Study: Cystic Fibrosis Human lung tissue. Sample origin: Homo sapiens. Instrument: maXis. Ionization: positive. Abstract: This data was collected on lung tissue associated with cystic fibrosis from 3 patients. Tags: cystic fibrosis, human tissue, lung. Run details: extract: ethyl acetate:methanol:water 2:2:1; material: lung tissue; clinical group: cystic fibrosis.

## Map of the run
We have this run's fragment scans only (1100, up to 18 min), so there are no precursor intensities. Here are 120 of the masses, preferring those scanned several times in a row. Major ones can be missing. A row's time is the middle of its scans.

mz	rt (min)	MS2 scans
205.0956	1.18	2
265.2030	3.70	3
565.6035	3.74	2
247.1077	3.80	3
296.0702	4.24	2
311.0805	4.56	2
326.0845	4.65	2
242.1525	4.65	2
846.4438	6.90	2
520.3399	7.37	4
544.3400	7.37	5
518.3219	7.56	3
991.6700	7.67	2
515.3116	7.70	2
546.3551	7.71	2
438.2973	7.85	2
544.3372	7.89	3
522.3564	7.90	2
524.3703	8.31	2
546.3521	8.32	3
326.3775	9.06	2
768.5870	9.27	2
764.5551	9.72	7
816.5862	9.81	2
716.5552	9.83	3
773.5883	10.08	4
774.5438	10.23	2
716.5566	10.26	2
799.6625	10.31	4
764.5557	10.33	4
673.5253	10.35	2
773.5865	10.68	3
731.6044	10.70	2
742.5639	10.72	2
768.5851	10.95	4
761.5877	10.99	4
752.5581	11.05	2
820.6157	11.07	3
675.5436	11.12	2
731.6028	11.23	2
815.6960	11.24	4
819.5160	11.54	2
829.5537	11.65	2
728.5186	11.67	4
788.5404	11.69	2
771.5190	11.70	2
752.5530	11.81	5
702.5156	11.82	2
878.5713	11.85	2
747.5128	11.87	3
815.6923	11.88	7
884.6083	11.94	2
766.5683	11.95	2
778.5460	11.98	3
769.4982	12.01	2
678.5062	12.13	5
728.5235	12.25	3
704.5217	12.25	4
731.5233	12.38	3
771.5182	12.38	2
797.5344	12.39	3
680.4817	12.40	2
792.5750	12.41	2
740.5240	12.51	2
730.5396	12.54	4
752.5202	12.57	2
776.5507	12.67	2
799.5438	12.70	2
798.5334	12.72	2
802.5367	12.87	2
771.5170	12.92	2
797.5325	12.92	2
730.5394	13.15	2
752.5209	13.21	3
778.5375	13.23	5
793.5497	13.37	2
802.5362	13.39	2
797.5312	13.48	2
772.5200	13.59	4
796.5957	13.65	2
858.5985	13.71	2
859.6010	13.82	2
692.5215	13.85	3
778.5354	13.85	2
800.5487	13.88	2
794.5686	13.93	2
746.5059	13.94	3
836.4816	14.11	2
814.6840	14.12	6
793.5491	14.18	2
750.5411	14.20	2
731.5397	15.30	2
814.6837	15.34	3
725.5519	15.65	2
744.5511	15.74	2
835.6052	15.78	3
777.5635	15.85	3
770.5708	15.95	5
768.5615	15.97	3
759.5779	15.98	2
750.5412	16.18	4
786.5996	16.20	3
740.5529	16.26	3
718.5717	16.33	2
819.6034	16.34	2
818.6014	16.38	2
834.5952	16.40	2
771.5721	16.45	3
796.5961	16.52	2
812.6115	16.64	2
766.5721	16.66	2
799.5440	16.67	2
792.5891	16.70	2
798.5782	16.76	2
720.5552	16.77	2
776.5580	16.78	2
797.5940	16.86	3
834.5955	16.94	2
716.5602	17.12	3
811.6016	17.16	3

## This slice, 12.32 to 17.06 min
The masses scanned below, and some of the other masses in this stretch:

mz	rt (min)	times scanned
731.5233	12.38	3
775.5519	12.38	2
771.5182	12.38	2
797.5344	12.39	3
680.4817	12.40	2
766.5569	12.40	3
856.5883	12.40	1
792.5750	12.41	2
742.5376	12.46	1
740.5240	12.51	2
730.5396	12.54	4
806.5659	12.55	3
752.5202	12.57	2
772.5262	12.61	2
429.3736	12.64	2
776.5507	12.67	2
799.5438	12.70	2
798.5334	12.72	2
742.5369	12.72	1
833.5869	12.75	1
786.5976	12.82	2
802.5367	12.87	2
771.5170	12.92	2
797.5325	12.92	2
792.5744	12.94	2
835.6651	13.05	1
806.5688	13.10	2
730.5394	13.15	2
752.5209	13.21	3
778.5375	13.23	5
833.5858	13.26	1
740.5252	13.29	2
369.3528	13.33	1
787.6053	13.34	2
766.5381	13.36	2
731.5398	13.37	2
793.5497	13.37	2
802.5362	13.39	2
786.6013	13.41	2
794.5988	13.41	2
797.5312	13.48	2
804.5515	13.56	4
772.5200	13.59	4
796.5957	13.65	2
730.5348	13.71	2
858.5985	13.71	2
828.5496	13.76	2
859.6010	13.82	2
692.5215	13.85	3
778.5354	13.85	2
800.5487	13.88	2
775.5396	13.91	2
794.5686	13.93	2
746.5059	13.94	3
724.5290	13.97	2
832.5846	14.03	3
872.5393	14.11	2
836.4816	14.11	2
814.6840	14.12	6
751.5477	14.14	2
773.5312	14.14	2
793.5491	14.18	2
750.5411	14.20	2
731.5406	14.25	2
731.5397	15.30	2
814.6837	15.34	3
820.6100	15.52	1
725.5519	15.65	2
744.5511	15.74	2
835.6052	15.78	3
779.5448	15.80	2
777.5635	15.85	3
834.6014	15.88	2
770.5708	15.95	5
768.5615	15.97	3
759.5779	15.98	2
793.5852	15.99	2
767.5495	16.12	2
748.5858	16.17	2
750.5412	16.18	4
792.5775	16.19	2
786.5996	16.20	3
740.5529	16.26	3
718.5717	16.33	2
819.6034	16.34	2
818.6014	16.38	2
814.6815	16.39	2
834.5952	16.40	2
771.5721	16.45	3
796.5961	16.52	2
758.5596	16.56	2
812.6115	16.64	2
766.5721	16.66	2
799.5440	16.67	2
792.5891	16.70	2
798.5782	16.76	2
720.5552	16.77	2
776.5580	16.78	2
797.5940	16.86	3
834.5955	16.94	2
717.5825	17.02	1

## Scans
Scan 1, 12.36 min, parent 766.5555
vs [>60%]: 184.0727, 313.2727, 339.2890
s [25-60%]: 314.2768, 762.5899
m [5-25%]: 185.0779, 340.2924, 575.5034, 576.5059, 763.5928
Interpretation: Best ion formula, uncertain: C40H81NO10P+. (p = 0.77). Likely class: Glycerophospholipids.
Annotated peaks:
- 313.2727 C19H37O3+
- 339.2890 C21H39O3+
- 575.5034 C37H67O4+

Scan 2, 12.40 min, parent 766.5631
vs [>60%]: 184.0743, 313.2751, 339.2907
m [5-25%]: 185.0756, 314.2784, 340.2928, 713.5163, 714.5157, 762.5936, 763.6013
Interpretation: Best ion formula, uncertain: C40H81NO10P+. This scan alone may not settle the call. (p = 0.74).
Annotated peaks:
- 313.2751 C19H37O3+
- 339.2907 C21H39O3+
- 713.5163 C40H74O8P+ loss of 2 H2O + NH3

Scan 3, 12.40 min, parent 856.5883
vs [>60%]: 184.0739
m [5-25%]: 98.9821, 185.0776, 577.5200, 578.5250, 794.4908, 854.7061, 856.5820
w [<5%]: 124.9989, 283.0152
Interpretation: Fragments are those of a phosphatidylcholine. Mass fits PC 42:9, C50H82NO8P, as [M+H]+. Only the total of carbons and double bonds is known.
Annotated peaks:
- 283.0152 C15H8O4P+
- 577.5200 C37H69O4+
- 856.5820 C50H83NO8P+ precursor

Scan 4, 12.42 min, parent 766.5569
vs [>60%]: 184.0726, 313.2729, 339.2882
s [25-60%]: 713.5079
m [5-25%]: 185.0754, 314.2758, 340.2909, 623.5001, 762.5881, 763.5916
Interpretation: Best ion formula, uncertain: C40H81NO10P+. (p = 0.58).
Annotated peaks:
- 313.2729 C19H37O3+
- 339.2882 C21H39O3+
- 623.5001 C34H72O7P+ loss of C6H9NO3
- 713.5079 C40H74O8P+ loss of 2 H2O + NH3

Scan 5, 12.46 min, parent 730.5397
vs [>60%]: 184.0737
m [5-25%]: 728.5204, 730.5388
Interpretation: PC 32:2, C40H76NO8P, [M+H]+; phosphatidylcholine by its class-specific fragments.

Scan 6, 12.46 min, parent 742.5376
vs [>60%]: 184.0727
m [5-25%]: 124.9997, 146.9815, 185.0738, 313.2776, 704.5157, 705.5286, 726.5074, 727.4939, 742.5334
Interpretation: Best ion formula, uncertain: C41H77NO8P+.
Annotated peaks:
- 726.5074 C40H73NO8P+ loss of CH4
- 742.5334 C41H77NO8P+ precursor

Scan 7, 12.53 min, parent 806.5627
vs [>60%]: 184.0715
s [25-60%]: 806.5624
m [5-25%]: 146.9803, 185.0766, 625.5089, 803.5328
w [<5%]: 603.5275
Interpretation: The ion is C46H81NO8P+. (p = 0.97) Likely class: Glycerophospholipids.

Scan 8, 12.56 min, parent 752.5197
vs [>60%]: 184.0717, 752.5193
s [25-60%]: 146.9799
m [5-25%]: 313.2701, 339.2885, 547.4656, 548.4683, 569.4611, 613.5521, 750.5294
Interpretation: Appears at about the same time as scan 5, and together they fit one molecule, C40H76NO8P, as [M+H]+ there and [M+Na]+ here. That would make the ion C40H76NNaO8P+.
Annotated peaks:
- 613.5521 C39H74NaO3+ loss of CH2NO5P
- 752.5193 C40H76NNaO8P+ precursor

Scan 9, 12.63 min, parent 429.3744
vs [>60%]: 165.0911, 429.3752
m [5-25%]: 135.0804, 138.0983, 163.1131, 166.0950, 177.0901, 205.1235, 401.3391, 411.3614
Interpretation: Best ion formula, uncertain: C29H49O2+. (p = 0.69). Likely class: Prenol lipids.
Annotated peaks:
- 135.0804 C9H11O+
- 165.0911 C10H13O2+
- 177.0901 C11H13O2+
- 205.1235 C13H17O2+
- 401.3391 C27H45O2+ loss of C2H4
- 411.3614 C29H47O+ loss of H2O
- 429.3752 C29H49O2+ precursor
Chance of each structure for C29H48O2 [M+H]+:
- C=C(C)CCCC(C)CCCC(C)CCCC1(C)CCc2c(C)c(O)c(C)c(C)c2O1 (24%)
- none of these (76%)

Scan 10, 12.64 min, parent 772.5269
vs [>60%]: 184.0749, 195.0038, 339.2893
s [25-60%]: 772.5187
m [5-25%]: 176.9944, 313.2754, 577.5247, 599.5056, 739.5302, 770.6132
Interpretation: Best ion formula, uncertain: C45H75NO7P+.
Annotated peaks:
- 176.9944 C5H6O5P+
- 195.0038 C5H8O6P+
- 313.2754 C19H37O3+
- 339.2893 C21H39O3+
- 599.5056 C39H67O4+ loss of C6H8NO3P
- 772.5187 C45H75NO7P+ precursor

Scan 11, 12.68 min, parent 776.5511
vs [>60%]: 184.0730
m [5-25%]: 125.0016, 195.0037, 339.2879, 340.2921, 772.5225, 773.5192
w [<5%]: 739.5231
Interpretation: Best ion formula, uncertain: C45H79NO7P+.
Annotated peaks:
- 195.0037 C5H8O6P+
- 339.2879 C21H39O3+

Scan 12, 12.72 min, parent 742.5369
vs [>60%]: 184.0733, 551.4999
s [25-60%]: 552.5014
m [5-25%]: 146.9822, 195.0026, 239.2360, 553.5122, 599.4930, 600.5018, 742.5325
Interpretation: Best ion formula, uncertain: C41H77NO8P+. This scan alone may not settle the call. (p = 0.68).
Annotated peaks:
- 239.2360 C16H31O+
- 551.4999 C35H67O4+ loss of C6H10NO4P

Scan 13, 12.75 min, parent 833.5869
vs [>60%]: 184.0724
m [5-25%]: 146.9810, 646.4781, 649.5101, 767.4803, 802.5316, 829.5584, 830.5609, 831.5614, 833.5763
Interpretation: Likely the lipid PC 40:7 (C48H82NO8P, [M+H]+). What was isolated is the M+1 isotope of that ion. (p = 0.77)

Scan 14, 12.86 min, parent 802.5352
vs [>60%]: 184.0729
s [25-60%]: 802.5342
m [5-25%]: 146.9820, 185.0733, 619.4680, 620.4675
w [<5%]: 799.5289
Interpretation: Best ion formula, uncertain: C44H78NNaO8P+. (p = 0.87) Likely class: Glycerophospholipids. This scan alone may not settle the call.

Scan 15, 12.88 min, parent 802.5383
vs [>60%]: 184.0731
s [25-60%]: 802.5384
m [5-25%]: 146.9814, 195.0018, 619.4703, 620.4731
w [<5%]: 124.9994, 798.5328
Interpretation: Best ion formula, uncertain: C44H78NNaO8P+. This scan alone may not settle the call. (p = 0.90).
Annotated peaks:
- 195.0018 C3H9NaO6P+

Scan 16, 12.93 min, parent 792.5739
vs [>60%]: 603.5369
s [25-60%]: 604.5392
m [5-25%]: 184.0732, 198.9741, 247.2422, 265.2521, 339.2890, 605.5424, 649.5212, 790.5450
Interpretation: Best ion formula, uncertain: C42H83NO10P+. (p = 0.88). Likely class: Glycerophospholipids. This scan alone may not settle the call.
Annotated peaks:
- 247.2422 C18H31+
- 265.2521 C18H33O+
- 339.2890 C21H39O3+
- 603.5369 C39H71O4+

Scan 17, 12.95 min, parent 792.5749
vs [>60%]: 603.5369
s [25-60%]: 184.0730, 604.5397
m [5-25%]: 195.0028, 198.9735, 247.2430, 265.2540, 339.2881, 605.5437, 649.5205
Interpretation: The ion is C42H83NO10P+. This scan alone may not settle the call. (p = 0.90).
Annotated peaks:
- 247.2430 C18H31+
- 265.2540 C18H33O+
- 339.2881 C21H39O3+
- 603.5369 C39H71O4+

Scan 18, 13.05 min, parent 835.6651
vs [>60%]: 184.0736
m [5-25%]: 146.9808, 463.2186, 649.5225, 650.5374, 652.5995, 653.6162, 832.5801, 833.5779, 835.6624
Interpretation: The ion is C47H93N2NaO6P+. (p = 0.91) Likely class: Sphingolipids. This ion alone may not settle the call.

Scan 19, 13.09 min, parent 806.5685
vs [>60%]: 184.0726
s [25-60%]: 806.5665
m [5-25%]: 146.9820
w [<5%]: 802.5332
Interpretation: C46H81NO8P+; most likely C46H80NO8P as [M+H]+. No structure assigned. (p = 0.89) Likely class: Glycerophospholipids.

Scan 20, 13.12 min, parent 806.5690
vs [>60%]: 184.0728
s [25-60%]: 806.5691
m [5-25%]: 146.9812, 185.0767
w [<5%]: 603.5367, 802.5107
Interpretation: C46H81NO8P+; most likely C46H80NO8P as [M+H]+. No structure assigned. (p = 0.90). Likely class: Glycerophospholipids.
Annotated peaks:
- 603.5367 C39H71O4+
- 806.5691 C46H81NO8P+ precursor

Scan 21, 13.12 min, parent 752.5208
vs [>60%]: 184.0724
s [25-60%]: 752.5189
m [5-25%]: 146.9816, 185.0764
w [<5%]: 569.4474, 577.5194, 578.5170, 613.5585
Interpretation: The ion is C40H76NNaO8P+. This scan alone may not settle the call. (p = 0.94).
Annotated peaks:
- 578.5170 C36H68NO4+ loss of C4H8NaO4P
- 752.5189 C40H76NNaO8P+ precursor

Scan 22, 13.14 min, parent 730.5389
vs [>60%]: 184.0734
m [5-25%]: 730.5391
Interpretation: Fragments are those of a phosphatidylcholine. Mass fits PC 32:2, C40H76NO8P, as [M+H]+.

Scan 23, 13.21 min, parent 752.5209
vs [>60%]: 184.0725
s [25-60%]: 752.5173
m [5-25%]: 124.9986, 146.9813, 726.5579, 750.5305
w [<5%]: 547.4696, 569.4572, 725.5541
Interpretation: Elutes with scan 22, and together they fit one molecule, C40H76NO8P, as [M+H]+ there and [M+Na]+ here. Without that clue: C42H75NO8P+; most likely C42H74NO8P as [M+H]+. No structure assigned. This scan alone may not settle the call. (p = 0.74).
Annotated peaks:
- 547.4696 C35H63O4+
- 752.5173 C42H75NO8P+ precursor

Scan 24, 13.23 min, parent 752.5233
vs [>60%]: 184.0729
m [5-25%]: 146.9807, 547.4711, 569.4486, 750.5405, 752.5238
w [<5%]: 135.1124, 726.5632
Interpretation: Elutes with scan 22, and the two masses fit one molecule, C40H76NO8P, as [M+H]+ there and [M+Na]+ here. From this scan alone: Tentatively the lipid PC 34:5 (C42H74NO8P, [M+H]+). This scan alone may not settle the call. (p = 0.55).
Annotated peaks:
- 547.4711 C35H63O4+
- 752.5238 C42H75NO8P+ precursor

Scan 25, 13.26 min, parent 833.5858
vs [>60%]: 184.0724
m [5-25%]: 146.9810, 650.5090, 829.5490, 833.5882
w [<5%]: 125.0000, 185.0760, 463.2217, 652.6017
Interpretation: Likely the lipid PC 40:7 (C48H82NO8P, [M+H]+). What was isolated is the M+1 isotope of that ion. (p = 0.86)

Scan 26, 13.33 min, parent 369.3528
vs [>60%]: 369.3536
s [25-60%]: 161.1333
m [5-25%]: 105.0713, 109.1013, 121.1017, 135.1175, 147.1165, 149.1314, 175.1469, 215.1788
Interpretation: The ion is C27H45+. (p = 1.00). Likely class: Steroids and steroid derivatives.
Annotated peaks:
- 109.1013 C8H13+
- 121.1017 C9H13+
- 135.1175 C10H15+
- 147.1165 C11H15+
- 149.1314 C11H17+
- 161.1333 C12H17+
- 175.1469 C13H19+ loss of C14H26
- 215.1788 C16H23+ loss of C11H22
- 369.3536 C27H45+ precursor

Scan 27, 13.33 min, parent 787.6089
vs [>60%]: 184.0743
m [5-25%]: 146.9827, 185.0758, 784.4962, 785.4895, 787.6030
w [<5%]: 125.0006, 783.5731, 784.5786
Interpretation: Best ion formula, uncertain: C44H85NO8P+. What was isolated is the M+1 isotope of that ion. (p = 0.71)

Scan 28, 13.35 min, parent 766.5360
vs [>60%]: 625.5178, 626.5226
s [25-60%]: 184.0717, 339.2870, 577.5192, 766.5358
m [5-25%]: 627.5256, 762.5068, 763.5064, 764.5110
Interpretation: The ion is C43H77NO8P+. (p = 0.99). Likely class: Glycerophospholipids.
Annotated peaks:
- 339.2870 C21H39O3+
- 577.5192 C37H69O4+ loss of C6H8NO4P
- 625.5178 C41H69O4+ loss of C2H8NO4P
- 626.5226 C37H73NO4P+ loss of C6H4O4
- 766.5358 C43H77NO8P+ precursor

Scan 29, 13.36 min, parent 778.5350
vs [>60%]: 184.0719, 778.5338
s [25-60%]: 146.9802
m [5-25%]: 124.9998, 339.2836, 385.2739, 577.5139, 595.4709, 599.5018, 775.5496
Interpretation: C44H77NO8P+; most likely C44H76NO8P as [M+H]+. No structure assigned. (p = 0.86). Likely class: Glycerophospholipids.
Annotated peaks:
- 599.5018 C39H67O4+ loss of C5H10NO4P
- 778.5338 C44H77NO8P+ precursor

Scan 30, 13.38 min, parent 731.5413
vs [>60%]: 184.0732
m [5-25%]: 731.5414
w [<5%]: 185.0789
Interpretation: The ion is C40H77NO8P+. (p = 0.95) Likely class: Glycerophospholipids. What was isolated is the M+1 isotope of that ion.

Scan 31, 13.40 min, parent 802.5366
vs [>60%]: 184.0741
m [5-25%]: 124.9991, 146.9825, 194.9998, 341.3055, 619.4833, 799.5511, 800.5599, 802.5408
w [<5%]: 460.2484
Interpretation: Best ion formula, uncertain: C46H77NO8P+. This scan alone may not settle the call. (p = 0.70).
Annotated peaks:
- 341.3055 C21H41O3+
- 460.2484 C22H39NO7P+
- 802.5408 C46H77NO8P+ precursor

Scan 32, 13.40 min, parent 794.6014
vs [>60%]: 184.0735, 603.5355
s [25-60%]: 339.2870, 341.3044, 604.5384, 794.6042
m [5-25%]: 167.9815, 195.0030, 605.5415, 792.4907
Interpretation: Tentatively the lipid PC O-38:5 (C46H84NO7P, [M+H]+). This scan alone may not settle the call. (p = 0.58).
Annotated peaks:
- 339.2870 C21H39O3+
- 341.3044 C21H41O3+
- 603.5355 C39H71O4+ loss of C7H14NO3P
- 794.6042 C46H85NO7P+ precursor

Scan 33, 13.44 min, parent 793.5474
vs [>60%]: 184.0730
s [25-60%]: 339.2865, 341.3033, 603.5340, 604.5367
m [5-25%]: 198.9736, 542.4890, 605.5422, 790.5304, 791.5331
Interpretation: Best ion formula, uncertain: C44H78N2O8P+. This ion alone may not settle the call. (p = 0.62).
Annotated peaks:
- 198.9736 C2H4N2O7P+
- 339.2865 C21H39O3+
- 341.3033 C21H41O3+

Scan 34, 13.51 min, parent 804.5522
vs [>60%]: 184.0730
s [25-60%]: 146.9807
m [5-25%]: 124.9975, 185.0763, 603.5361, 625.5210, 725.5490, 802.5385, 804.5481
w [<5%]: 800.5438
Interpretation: Likely the lipid PC 38:7 (C46H78NO8P, [M+H]+). (p = 0.89).
Annotated peaks:
- 603.5361 C39H71O4+
- 804.5481 C46H79NO8P+ precursor

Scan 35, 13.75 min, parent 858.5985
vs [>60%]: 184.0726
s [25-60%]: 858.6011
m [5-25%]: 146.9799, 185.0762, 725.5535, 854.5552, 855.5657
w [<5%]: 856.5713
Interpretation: Lipid PC 42:8 (C50H84NO8P, [M+H]+); chains and positions are not fixed. (p = 0.95)

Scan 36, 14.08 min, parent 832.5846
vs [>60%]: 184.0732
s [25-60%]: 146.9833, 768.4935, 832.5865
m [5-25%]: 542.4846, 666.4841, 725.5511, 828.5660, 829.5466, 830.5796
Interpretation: Likely the lipid PC 40:7 (C48H82NO8P, [M+H]+). (p = 0.75).
Annotated peaks:
- 725.5511 C42H78O7P+ loss of C6H5NO

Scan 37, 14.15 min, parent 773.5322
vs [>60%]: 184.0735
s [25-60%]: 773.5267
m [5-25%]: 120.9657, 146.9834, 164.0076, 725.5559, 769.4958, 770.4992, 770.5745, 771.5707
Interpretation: Best ion formula, uncertain: C45H75NO7P+.

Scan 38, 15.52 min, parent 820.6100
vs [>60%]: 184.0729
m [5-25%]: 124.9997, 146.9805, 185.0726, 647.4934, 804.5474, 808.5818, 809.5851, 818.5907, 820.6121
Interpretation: Best ion formula, uncertain: C44H87NO10P+. (p = 0.75) Likely class: Glycerophospholipids.

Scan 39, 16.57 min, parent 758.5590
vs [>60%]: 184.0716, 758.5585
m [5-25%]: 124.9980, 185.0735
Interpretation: Best ion formula, uncertain: C42H79NO8P+. (p = 0.88) Likely class: Glycerophospholipids. What was isolated is the M+2 isotope of that ion.

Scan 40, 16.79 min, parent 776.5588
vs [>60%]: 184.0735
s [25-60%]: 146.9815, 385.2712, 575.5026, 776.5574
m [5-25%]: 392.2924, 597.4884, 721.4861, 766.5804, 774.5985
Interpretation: The ion is C45H79NO7P+. (p = 0.94). Likely class: Glycerophospholipids.
Annotated peaks:
- 575.5026 C37H67O4+
- 776.5574 C45H79NO7P+ precursor

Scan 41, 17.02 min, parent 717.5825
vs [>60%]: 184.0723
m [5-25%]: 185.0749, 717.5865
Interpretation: Lipid SM 35:1;O2 (C40H81N2O6P, [M+H]+); chains and positions are not fixed. (p = 0.94)

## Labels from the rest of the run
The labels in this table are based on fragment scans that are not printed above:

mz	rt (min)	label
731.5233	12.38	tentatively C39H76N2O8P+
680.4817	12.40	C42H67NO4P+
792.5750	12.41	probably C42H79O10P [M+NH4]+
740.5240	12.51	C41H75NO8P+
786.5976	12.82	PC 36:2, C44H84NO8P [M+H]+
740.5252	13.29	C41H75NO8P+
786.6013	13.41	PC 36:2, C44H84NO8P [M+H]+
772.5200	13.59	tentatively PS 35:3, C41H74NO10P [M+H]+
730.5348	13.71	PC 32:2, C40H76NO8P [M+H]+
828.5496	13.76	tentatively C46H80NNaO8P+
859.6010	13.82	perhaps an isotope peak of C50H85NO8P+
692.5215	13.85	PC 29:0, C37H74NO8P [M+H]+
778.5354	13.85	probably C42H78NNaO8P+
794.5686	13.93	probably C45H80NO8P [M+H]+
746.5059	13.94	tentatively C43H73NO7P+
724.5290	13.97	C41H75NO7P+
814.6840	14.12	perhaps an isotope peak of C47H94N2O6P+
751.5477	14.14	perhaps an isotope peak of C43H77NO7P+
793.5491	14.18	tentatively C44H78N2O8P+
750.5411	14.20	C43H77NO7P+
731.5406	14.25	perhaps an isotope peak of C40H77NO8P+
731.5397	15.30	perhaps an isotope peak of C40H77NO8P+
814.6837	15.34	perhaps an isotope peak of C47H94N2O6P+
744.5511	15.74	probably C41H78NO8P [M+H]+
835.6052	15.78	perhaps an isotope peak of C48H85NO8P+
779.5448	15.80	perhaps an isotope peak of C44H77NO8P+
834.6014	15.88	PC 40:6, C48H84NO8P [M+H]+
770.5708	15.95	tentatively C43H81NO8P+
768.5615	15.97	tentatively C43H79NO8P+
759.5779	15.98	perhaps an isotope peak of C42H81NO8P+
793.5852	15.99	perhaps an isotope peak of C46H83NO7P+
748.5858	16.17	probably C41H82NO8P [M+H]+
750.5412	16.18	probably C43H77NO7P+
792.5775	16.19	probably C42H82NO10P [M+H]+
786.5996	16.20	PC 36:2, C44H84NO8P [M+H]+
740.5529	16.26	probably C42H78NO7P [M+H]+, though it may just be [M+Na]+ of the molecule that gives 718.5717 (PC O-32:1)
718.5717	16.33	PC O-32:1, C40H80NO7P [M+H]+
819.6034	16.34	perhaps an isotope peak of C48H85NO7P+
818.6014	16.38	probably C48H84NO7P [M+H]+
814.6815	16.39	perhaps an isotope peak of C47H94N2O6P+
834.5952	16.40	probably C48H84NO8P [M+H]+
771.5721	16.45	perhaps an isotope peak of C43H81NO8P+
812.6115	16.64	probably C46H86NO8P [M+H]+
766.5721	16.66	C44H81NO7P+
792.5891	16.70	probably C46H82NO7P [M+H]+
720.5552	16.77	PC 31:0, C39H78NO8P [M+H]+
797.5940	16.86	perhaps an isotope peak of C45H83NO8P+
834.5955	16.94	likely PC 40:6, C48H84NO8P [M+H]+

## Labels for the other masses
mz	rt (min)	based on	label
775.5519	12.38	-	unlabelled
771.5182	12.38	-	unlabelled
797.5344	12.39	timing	probably [M+Na]+ of the molecule that gives 792.5750 (C42H79O10P)
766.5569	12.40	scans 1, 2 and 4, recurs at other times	tentatively C40H81NO10P+ (perhaps background, or a peak's tail)
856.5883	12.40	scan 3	PC 42:9, C50H82NO8P [M+H]+
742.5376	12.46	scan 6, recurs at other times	tentatively C41H77NO8P+ (perhaps background, or a peak's tail)
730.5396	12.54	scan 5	PC 32:2, C40H76NO8P [M+H]+
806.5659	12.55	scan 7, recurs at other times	C46H81NO8P+ (perhaps background, or a peak's tail)
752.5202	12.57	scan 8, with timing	probably [M+Na]+ of the molecule that gives 730.5396 (PC 32:2)
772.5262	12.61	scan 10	tentatively C45H75NO7P+
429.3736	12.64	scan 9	tentatively C29H49O2+
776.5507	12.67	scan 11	tentatively C45H79NO7P+
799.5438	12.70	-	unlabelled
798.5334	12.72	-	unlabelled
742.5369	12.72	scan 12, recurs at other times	tentatively C41H77NO8P+ (perhaps background, or a peak's tail)
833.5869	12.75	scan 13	perhaps an isotope peak of C48H83NO8P+
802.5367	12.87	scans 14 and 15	tentatively C44H78NNaO8P+
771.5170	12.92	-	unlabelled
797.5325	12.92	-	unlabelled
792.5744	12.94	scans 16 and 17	tentatively C42H83NO10P+
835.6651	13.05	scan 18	probably C47H93N2NaO6P+
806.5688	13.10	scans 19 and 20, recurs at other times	probably C46H80NO8P [M+H]+ (perhaps background, or a peak's tail)
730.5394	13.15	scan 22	PC 32:2, C40H76NO8P [M+H]+
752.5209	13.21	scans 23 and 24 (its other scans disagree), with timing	tentatively PC 34:5, C42H74NO8P [M+H]+, though it may just be [M+Na]+ of the molecule that gives 730.5394 (PC 32:2)
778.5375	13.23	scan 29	probably C44H76NO8P [M+H]+
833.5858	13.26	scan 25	perhaps an isotope peak of C48H83NO8P+
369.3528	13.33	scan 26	C27H45+
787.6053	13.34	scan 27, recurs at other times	perhaps an isotope peak of C44H85NO8P+ (perhaps background, or a peak's tail)
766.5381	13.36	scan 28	C43H77NO8P+
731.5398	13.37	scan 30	perhaps an isotope peak of C40H77NO8P+
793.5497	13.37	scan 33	tentatively C44H78N2O8P+
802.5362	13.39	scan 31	tentatively C46H77NO8P+
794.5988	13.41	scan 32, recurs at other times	tentatively PC O-38:5, C46H84NO7P [M+H]+ (perhaps background, or a peak's tail)
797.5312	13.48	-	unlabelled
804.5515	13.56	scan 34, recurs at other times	likely PC 38:7, C46H78NO8P [M+H]+ (perhaps background, or a peak's tail)
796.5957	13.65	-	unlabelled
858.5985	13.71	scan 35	PC 42:8, C50H84NO8P [M+H]+
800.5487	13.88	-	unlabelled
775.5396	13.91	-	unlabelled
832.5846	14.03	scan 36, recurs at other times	likely PC 40:7, C48H82NO8P [M+H]+ (perhaps background, or a peak's tail)
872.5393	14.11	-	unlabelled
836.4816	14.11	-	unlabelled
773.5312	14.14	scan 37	perhaps an isotope peak of C45H75NO7P+
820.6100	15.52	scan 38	tentatively C44H87NO10P+
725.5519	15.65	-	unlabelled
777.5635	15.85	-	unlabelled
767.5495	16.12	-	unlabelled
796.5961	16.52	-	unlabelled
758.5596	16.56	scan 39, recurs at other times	perhaps an isotope peak of C42H79NO8P+ (perhaps background, or a peak's tail)
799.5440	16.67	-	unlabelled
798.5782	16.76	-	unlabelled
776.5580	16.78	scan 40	C45H79NO7P+
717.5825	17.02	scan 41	SM 35:1;O2, C40H81N2O6P [M+H]+

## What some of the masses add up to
- At 12.41 min, 2 masses probably come from one molecule, C42H79O10P: 792.5750 [M+NH4]+ and 797.5344 [M+Na]+.
- At 12.54 min, 2 masses probably come from one molecule, PC 32:2 (C40H76NO8P): 730.5396 [M+H]+ and 752.5202 [M+Na]+.